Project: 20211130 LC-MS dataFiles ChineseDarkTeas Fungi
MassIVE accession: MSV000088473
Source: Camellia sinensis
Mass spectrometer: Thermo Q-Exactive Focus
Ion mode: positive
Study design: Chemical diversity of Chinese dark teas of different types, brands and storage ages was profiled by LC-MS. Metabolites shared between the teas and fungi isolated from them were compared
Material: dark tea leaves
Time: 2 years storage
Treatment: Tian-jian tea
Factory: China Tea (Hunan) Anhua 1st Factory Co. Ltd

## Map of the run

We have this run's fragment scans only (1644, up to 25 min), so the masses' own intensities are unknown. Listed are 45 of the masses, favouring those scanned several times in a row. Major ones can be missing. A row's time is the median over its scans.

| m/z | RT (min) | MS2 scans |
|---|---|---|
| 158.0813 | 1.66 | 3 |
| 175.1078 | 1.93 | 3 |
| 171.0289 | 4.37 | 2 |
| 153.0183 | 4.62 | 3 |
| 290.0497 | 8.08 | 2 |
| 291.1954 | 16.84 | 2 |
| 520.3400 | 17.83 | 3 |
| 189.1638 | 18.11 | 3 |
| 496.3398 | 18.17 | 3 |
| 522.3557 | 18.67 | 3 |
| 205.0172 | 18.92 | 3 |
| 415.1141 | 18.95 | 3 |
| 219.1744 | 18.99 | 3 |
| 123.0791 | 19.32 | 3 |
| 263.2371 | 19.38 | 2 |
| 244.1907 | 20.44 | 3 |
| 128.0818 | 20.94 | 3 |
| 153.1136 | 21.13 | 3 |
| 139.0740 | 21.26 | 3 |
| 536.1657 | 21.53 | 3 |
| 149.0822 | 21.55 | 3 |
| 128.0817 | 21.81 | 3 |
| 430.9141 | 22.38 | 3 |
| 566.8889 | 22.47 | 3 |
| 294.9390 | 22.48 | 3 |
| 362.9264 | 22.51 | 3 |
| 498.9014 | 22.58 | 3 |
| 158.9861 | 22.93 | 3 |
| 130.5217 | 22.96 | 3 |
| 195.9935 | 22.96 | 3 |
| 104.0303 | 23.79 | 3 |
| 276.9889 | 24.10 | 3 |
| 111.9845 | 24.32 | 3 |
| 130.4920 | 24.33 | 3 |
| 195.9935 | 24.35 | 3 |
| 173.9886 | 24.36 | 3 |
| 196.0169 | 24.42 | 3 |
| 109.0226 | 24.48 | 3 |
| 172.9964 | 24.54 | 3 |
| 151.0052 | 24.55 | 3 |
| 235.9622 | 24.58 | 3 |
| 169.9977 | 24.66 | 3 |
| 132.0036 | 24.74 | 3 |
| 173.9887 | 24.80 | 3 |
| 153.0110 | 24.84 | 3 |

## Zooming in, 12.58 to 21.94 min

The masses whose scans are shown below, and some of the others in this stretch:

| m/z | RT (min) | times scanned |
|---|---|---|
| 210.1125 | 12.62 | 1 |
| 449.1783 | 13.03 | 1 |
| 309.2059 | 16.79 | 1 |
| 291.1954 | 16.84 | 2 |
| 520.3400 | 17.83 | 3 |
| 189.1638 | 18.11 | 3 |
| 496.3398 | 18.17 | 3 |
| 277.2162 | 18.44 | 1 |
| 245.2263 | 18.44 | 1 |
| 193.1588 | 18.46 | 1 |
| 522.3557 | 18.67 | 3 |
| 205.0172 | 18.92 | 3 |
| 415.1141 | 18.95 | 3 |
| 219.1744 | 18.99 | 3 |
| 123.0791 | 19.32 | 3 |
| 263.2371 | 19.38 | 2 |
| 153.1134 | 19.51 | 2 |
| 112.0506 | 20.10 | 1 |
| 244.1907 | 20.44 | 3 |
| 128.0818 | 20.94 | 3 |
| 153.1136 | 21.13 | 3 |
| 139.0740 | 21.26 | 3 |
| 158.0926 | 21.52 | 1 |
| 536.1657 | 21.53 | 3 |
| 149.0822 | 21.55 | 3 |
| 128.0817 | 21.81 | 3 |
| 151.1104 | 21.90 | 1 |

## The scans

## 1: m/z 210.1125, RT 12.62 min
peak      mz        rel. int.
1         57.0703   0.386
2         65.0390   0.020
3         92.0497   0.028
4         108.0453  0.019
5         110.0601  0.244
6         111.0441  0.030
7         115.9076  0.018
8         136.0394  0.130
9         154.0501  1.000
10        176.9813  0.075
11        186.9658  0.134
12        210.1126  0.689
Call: Likely formula C11H15NO3 ([M+H]+, ion C11H16NO3+). Class: Benzene and substituted derivatives.
Fragment ions: 57.0703 C4H9+ | 110.0601 C6H8NO+ | 136.0394 C7H6NO2+ loss of C4H10O | 154.0501 C7H8NO3+ loss of C4H8 | 210.1126 C11H16NO3+ precursor

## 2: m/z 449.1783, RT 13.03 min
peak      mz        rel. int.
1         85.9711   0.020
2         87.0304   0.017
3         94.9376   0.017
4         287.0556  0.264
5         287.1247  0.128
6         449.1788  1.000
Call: Likely formula C21H30O9 ([M+Na]+, ion C21H30NaO9+).

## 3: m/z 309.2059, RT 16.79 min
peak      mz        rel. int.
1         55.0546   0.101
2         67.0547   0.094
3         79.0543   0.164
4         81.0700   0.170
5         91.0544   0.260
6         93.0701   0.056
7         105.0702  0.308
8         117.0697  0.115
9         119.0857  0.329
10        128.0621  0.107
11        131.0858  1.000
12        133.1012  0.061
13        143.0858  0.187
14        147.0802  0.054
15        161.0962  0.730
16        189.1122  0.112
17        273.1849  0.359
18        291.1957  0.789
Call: Ion formula C18H29O4+; adduct and structure open.
Fragment ions: 55.0546 C4H7+ | 67.0547 C5H7+ | 79.0543 C6H7+ | 81.0700 C6H9+ | 91.0544 C7H7+ | 93.0701 C7H9+ | 105.0702 C8H9+ | 117.0697 C9H9+ | 119.0857 C9H11+ | 128.0621 C10H8+• | 131.0858 C10H11+ | 133.1012 C10H13+ | 143.0858 C11H11+ | 147.0802 C10H11O+ | 161.0962 C11H13O+ | 189.1122 C9H17O4+ | 273.1849 C18H25O2+ loss of 2 H2O | 291.1957 C18H27O3+ loss of H2O

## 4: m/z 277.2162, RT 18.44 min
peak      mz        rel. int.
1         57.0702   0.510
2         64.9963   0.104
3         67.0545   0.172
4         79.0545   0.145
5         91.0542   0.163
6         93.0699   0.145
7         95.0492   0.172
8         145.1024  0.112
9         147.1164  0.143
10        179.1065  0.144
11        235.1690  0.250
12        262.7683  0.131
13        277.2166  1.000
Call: Ion formula C18H29O2+; adduct and structure open.
Fragment ions: 57.0702 C4H9+ | 67.0545 C5H7+ | 79.0545 C6H7+ | 91.0542 C7H7+ | 93.0699 C7H9+ | 95.0492 C6H7O+ | 145.1024 C11H13+ | 147.1164 C11H15+ | 179.1065 C11H15O2+ loss of C7H14 | 235.1690 C15H23O2+ loss of C3H6 | 277.2166 C18H29O2+ precursor

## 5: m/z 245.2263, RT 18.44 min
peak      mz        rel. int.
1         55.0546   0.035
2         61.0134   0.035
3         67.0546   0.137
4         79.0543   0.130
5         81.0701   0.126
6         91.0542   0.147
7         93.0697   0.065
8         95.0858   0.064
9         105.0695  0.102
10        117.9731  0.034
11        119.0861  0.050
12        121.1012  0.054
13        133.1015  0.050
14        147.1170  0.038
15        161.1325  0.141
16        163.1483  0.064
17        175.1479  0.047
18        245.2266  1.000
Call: Ion formula C18H29+; adduct and structure open.
Fragment ions: 55.0546 C4H7+ | 67.0546 C5H7+ | 79.0543 C6H7+ | 81.0701 C6H9+ | 91.0542 C7H7+ | 93.0697 C7H9+ | 95.0858 C7H11+ | 105.0695 C8H9+ | 119.0861 C9H11+ | 121.1012 C9H13+ | 133.1015 C10H13+ | 147.1170 C11H15+ loss of C7H14 | 161.1325 C12H17+ loss of C6H12 | 163.1483 C12H19+ loss of C6H10 | 175.1479 C13H19+ loss of C5H10 | 245.2266 C18H29+ precursor

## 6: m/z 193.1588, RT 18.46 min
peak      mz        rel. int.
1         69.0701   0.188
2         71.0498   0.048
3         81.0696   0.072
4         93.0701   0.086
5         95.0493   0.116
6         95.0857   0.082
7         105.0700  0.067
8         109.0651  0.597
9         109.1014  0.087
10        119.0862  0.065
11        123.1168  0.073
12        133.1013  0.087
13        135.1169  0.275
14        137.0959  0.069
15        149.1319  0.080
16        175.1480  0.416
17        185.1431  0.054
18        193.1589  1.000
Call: Ion formula C13H21O+; adduct and structure open.
Fragment ions: 69.0701 C5H9+ | 71.0498 C4H7O+ | 81.0696 C6H9+ | 93.0701 C7H9+ | 95.0493 C6H7O+ loss of C7H14 | 95.0857 C7H11+ loss of C6H10O | 105.0700 C8H9+ loss of C5H12O | 109.0651 C7H9O+ loss of C6H12 | 109.1014 C8H13+ loss of C5H8O | 119.0862 C9H11+ loss of C4H10O | 123.1168 C9H15+ loss of C4H6O | 133.1013 C10H13+ loss of C3H8O | 135.1169 C10H15+ loss of C3H6O | 137.0959 C9H13O+ loss of C4H8 | 149.1319 C11H17+ loss of C2H4O | 175.1480 C13H19+ loss of H2O | 193.1589 C13H21O+ precursor
Ranked candidates for C13H20O [M+H]+: Ionone, CC(=O)C=CC1C(C)=CCCC1(C)C, p=0.39 | pseudoionone, CC(=O)C=CC=C(C)CCC=C(C)C, p=0.10 | 7-methyl-4-propan-2-yl-1,3,3a,4,5,7a-hexahydroinden-2-one, CC1=CCC(C(C)C)C2CC(=O)CC12, p=0.04 | other, p=0.47

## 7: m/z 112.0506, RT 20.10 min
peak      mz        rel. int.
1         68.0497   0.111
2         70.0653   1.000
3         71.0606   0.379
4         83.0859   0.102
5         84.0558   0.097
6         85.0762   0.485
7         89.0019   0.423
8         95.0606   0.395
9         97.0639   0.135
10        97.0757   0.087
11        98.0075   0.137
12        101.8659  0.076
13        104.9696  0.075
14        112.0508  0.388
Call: Tentative composition C4H6N3O+.

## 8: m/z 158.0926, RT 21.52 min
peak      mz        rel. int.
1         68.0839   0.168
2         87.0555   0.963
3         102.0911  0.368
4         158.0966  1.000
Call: Likely formula C6H11N3O2 ([M+H]+, ion C6H12N3O2+).
Fragment ions: 87.0555 C3H7N2O+ loss of C3H5NO | 102.0911 C5H12NO+ loss of CN2O

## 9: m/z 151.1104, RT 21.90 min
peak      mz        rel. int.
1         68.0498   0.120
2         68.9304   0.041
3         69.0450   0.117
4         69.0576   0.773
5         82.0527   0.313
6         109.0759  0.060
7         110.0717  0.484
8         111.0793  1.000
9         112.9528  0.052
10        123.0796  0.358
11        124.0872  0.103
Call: Precursor loses C2H4 to 123.0796. Fragments with one fitting formula: 124.0872 C6H10N3+, 110.0717 C5H8N3+, 109.0759 C6H9N2+. Commonly read as 110.0717 (histidine immonium), though other structures fit.

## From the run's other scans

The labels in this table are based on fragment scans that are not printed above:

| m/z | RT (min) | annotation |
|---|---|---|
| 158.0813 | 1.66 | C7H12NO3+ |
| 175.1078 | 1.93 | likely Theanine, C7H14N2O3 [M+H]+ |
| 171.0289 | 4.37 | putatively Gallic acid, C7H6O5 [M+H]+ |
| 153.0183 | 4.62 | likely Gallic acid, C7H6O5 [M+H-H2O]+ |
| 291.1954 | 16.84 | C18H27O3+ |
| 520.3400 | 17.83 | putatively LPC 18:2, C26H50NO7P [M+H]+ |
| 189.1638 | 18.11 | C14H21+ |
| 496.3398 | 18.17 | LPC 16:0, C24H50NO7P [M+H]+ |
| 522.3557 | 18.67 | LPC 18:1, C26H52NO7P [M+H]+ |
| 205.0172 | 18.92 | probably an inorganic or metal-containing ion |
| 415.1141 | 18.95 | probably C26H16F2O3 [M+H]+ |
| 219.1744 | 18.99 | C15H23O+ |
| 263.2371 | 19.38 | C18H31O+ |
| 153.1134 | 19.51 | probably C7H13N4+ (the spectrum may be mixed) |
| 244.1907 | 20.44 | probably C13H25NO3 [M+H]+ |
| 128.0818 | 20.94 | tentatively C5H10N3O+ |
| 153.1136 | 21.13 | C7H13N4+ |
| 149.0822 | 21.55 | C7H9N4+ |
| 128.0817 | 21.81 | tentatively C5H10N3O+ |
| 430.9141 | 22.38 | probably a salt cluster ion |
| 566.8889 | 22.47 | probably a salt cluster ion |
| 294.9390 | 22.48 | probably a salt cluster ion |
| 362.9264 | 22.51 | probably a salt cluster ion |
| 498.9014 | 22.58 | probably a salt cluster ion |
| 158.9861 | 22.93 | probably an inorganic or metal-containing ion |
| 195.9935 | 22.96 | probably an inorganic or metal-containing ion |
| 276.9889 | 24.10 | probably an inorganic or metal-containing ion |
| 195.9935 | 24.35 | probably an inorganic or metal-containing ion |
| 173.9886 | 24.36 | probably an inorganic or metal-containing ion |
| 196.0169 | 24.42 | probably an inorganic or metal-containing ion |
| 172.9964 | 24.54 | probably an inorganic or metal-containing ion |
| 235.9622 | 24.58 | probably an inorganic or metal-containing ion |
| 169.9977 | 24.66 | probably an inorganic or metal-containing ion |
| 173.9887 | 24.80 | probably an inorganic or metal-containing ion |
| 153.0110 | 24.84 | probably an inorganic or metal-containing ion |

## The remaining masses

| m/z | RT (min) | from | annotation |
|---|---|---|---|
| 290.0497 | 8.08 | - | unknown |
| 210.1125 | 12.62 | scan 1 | probably C11H15NO3 [M+H]+ |
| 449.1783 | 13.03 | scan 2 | probably C21H30O9 [M+Na]+ |
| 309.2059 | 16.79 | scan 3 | C18H29O4+ |
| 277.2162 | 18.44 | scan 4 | C18H29O2+ |
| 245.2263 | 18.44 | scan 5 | C18H29+ |
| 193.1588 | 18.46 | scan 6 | C13H21O+ |
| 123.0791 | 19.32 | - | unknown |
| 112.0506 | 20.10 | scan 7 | tentatively C4H6N3O+ |
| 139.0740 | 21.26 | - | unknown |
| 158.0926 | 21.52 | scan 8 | probably C6H11N3O2 [M+H]+ |
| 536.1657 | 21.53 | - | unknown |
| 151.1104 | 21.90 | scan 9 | unknown |
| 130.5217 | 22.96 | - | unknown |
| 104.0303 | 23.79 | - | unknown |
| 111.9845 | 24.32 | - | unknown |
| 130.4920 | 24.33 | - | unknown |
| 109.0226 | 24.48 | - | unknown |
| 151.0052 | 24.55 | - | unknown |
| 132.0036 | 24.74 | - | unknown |